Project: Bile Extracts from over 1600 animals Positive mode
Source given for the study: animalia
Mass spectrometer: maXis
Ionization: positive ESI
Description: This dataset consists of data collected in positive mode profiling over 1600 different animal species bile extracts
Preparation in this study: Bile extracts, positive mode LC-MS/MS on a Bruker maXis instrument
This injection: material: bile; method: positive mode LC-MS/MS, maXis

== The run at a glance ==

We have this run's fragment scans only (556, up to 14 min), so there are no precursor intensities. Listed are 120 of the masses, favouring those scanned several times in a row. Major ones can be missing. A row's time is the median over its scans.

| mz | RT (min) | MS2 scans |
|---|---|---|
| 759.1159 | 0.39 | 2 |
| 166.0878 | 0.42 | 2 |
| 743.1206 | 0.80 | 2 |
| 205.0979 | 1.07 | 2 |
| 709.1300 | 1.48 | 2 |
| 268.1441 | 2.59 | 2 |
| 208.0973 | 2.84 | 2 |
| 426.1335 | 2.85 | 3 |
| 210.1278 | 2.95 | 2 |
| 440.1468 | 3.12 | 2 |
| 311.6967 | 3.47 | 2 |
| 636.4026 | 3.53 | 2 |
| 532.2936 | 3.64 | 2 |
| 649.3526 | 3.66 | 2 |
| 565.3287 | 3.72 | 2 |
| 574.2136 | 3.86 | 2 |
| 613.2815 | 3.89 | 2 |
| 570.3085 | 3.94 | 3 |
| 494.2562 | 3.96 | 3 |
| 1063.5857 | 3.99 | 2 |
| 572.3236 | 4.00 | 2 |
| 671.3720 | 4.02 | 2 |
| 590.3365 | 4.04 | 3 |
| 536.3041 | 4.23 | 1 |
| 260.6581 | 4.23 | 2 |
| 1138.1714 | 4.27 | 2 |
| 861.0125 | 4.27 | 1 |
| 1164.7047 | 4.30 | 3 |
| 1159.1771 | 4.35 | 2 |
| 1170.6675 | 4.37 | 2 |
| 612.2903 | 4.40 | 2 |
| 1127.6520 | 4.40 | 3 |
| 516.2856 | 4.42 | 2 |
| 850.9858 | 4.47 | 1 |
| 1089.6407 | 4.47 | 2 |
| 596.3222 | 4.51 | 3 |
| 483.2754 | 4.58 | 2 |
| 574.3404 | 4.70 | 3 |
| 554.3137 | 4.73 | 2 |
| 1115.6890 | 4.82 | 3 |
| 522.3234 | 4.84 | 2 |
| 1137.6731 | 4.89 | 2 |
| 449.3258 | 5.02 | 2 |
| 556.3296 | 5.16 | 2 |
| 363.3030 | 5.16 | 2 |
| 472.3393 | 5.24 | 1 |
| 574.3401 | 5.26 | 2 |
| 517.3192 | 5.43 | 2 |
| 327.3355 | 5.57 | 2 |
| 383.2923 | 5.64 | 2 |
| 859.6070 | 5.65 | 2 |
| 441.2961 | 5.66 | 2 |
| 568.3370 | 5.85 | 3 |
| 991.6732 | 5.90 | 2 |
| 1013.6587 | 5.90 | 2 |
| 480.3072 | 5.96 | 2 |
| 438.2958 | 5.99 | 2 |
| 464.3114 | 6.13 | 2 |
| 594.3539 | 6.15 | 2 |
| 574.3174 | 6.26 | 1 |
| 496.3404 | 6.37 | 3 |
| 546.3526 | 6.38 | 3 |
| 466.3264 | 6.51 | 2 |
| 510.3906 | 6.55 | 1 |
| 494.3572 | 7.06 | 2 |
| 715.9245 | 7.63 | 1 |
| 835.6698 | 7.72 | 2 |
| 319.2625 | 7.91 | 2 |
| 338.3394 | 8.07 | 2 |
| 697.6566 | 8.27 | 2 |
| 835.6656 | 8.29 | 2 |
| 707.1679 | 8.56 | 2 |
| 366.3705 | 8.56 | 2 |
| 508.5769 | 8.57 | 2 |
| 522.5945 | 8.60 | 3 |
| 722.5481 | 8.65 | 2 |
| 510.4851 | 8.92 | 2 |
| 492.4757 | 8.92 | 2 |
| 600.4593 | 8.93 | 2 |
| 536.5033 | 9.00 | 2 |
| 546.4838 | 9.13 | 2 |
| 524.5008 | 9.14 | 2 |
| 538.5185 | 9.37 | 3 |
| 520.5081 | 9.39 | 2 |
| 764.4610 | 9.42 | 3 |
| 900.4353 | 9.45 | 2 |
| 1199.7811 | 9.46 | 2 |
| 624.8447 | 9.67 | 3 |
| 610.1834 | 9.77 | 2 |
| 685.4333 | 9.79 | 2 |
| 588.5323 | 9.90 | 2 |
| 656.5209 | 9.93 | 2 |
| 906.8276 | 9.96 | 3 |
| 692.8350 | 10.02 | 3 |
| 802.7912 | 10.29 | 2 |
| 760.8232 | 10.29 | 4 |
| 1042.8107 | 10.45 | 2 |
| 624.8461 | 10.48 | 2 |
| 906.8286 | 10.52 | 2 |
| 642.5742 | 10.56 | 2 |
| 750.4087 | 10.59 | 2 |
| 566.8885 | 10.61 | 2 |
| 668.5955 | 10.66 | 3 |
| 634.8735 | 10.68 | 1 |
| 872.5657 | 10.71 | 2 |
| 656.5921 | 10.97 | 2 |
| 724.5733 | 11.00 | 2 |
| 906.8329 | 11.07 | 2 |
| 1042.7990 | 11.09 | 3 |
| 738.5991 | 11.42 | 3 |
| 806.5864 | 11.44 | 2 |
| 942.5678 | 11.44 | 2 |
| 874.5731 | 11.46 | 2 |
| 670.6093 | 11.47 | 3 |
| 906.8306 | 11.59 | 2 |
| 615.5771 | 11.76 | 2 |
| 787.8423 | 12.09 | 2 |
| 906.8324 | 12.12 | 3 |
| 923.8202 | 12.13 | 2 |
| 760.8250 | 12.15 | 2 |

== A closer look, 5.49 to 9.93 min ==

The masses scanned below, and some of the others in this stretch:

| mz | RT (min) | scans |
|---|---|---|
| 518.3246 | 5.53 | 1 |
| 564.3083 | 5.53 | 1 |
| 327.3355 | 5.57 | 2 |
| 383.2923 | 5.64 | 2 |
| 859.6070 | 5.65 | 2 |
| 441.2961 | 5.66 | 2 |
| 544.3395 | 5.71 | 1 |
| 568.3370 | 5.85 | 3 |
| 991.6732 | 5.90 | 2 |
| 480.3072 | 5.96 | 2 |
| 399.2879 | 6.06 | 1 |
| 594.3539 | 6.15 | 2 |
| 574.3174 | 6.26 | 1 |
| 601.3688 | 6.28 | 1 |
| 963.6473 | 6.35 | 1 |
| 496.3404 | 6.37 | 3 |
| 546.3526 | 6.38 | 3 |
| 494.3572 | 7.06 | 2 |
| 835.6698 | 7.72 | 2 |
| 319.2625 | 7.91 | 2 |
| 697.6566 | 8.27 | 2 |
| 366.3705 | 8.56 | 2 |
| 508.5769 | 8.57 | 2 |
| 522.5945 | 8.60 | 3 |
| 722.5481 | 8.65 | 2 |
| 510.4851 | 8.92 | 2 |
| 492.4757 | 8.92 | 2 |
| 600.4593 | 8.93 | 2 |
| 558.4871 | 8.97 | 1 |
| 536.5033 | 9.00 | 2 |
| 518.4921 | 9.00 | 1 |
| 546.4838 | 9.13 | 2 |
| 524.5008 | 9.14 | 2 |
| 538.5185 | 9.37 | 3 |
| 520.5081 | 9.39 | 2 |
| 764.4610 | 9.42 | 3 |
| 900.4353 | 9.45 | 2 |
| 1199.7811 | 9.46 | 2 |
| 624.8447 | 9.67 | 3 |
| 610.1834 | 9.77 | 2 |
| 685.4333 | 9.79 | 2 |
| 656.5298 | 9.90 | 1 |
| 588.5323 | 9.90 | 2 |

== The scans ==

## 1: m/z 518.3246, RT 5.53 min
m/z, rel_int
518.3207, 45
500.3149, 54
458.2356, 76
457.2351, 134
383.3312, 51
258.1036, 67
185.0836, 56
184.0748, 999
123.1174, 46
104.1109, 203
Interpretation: Likely formula C26H48NO7P ([M+H]+, ion C26H49NO7P+).
Peak formulas, by exact mass:
  123.1174 C9H15+
  500.3149 C26H47NO6P+ (loss of H2O)
  518.3207 precursor

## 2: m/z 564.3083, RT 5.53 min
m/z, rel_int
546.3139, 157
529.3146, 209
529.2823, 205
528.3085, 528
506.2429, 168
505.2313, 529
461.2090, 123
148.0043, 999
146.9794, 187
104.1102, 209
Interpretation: Probably LPC 20:5, C28H48NO7P, as [M+Na]+. A better scan would help confirm this.
Peak formulas, by exact mass:
  461.2090 C23H35NaO6P+ (loss of C5H13NO)
  505.2313 C25H39NaO7P+ (loss of C3H9N)

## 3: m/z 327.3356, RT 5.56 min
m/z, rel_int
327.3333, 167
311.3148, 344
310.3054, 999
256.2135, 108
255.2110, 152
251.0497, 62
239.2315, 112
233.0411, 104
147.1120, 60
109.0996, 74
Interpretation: Ion formula C20H43N2O+; adduct and structure open. A better scan would help confirm this.

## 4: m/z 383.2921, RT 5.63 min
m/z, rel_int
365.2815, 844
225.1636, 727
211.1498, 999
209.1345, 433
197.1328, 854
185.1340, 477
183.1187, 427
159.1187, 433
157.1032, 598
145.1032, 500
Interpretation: Ion formula C26H39O2+; adduct and structure open.
Peak formulas, by exact mass:
  159.1187 C12H15+
  183.1187 C14H15+
  185.1340 C14H17+ (loss of C12H22O2)
  197.1328 C15H17+ (loss of C11H22O2)
  209.1345 C16H17+ (loss of C10H22O2)
  211.1498 C16H19+ (loss of C10H20O2)
  225.1636 C17H21+ (loss of C9H18O2)
  365.2815 C26H37O+ (loss of H2O)

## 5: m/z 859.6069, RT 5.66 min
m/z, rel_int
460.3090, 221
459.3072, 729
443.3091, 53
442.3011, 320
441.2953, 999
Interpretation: Ion formula C52H84NaO8+; adduct and structure open. Class: Benzene and substituted derivatives.
Peak formulas, by exact mass:
  441.2953 C26H42NaO4+
  443.3091 C26H44NaO4+

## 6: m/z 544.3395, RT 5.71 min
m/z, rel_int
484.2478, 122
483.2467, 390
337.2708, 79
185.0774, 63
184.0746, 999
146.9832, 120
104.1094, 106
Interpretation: Probably LPC 20:4, C28H50NO7P, as [M+H]+.
Peak formulas, by exact mass:
  146.9832 C4H4O4P+
  337.2708 C21H37O3+

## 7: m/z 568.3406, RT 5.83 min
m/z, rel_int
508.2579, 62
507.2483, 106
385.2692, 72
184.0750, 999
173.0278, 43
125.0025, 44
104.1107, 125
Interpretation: A weak lead: LPC 22:6, C30H50NO7P, [M+H]+.

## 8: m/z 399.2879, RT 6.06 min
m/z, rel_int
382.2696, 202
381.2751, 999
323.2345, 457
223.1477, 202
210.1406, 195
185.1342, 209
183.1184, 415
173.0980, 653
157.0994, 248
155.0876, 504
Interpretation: Ion formula C26H39O3+; adduct and structure open.
Peak formulas, by exact mass:
  173.0980 C12H13O+
  183.1184 C14H15+
  185.1342 C14H17+
  223.1477 C17H19+ (loss of C9H20O3)
  323.2345 C23H31O+ (loss of C3H8O2)
  381.2751 C26H37O2+ (loss of H2O)

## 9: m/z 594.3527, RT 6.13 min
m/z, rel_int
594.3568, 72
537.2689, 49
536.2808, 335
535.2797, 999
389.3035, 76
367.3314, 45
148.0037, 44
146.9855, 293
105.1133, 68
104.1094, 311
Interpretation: A weak lead: LPC 22:4, C30H54NO7P, [M+Na]+.
Peak formulas, by exact mass:
  146.9855 C4H4O4P+
  535.2797 C27H45NaO7P+ (loss of C3H9N)
  594.3568 precursor

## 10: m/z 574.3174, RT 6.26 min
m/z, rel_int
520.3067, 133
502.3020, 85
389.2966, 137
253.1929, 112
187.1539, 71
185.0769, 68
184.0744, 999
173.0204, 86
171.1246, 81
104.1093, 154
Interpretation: Tentative composition C28H49NO9P+. A better scan would help confirm this.
Peak formulas, by exact mass:
  173.0204 C3H10O6P+
  520.3067 C25H47NO8P+ (loss of C3H2O)

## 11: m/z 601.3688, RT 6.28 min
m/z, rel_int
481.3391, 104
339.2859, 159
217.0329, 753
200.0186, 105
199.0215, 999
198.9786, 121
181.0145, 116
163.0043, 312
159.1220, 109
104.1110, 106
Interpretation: Tentative composition C33H54NaO8+.
Peak formulas, by exact mass:
  181.0145 C8H5O5+
  199.0215 C6H8NaO6+
  339.2859 C19H40NaO3+

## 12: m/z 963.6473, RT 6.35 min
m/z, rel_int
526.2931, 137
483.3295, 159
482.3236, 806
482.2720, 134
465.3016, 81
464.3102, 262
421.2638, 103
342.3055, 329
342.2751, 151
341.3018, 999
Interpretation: Tentative composition C46H97N2O14P2+. Class: Glycerophospholipids.
Peak formulas, by exact mass:
  341.3018 C21H41O3+

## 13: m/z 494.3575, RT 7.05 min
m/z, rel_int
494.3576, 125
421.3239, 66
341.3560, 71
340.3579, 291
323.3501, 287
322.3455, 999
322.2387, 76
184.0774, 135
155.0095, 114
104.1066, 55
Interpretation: Tentative: LPE O-20:1 (C25H52NO6P, [M+H]+).
Peak formulas, by exact mass:
  155.0095 C3H8O5P+
  322.3455 C22H44N+ (loss of C3H9O6P)
  340.3579 C22H46NO+ (loss of C3H7O5P)
  494.3576 precursor

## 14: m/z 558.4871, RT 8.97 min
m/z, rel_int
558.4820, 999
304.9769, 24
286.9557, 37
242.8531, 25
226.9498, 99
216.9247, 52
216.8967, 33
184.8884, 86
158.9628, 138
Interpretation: Tentative composition C36H64NO3+. A better scan would help confirm this.

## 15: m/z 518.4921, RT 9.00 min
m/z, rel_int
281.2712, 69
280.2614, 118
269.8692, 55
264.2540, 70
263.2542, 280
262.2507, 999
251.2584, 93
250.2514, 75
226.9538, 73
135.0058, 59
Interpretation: A weak lead: Cer 34:2;O2, C34H65NO3, [M+H-H2O]+. A better scan would help confirm this.
Peak formulas, by exact mass:
  250.2514 C17H32N+
  262.2507 C18H32N+
  280.2614 C18H34NO+

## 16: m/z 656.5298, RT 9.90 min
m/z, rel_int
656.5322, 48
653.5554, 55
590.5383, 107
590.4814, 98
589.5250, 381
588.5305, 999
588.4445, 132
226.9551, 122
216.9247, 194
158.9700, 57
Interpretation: Reads as inorganic or metal-containing ion. A better scan would help confirm this.

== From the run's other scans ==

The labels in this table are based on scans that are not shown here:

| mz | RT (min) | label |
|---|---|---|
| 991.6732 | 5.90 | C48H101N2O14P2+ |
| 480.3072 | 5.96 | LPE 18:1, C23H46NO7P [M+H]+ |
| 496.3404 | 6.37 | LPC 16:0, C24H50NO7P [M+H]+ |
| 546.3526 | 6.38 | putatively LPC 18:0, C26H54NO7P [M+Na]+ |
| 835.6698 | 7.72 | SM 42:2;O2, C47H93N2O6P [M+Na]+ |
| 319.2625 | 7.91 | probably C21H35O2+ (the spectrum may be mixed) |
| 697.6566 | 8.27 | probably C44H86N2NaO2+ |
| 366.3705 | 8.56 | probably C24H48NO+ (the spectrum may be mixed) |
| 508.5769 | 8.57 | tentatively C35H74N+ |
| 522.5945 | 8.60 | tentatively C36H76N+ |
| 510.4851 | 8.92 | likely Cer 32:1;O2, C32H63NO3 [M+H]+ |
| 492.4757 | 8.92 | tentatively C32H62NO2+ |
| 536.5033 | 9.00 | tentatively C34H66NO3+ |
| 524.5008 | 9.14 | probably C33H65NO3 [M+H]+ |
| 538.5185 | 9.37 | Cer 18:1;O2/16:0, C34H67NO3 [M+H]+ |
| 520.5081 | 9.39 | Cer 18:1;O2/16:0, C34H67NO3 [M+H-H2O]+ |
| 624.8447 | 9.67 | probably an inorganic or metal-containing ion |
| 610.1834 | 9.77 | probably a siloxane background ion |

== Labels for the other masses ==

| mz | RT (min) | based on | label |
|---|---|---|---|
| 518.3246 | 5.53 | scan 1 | probably C26H48NO7P [M+H]+ |
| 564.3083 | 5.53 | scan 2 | likely LPC 20:5, C28H48NO7P [M+Na]+ |
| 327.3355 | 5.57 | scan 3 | probably C20H43N2O+ |
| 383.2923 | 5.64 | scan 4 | C26H39O2+ |
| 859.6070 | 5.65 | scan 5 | C52H84NaO8+ |
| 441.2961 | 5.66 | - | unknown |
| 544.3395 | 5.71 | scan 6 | likely LPC 20:4, C28H50NO7P [M+H]+ |
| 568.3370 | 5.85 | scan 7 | tentatively LPC 22:6, C30H50NO7P [M+H]+ |
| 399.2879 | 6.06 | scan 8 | C26H39O3+ |
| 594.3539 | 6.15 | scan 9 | tentatively LPC 22:4, C30H54NO7P [M+Na]+ |
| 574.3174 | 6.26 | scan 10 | tentatively C28H49NO9P+ |
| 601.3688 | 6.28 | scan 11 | tentatively C33H54NaO8+ |
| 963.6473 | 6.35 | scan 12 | tentatively C46H97N2O14P2+ |
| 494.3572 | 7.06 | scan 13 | tentatively LPE O-20:1 or an isomer, C25H52NO6P [M+H]+ |
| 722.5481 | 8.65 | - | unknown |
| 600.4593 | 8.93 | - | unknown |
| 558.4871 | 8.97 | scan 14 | tentatively C36H64NO3+ |
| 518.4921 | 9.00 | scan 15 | tentatively Cer 34:2;O2, C34H65NO3 [M+H-H2O]+ |
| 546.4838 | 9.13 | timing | probably [M+Na]+ of the molecule that gives 524.5008 (C33H65NO3) |
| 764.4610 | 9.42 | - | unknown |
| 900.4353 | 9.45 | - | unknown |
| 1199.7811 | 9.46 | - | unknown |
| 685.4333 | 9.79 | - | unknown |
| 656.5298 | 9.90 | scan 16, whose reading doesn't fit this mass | unknown |
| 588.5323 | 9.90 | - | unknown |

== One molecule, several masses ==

- At 9.14 min, 2 masses probably come from one molecule, C33H65NO3: 524.5008 [M+H]+ and 546.4838 [M+Na]+.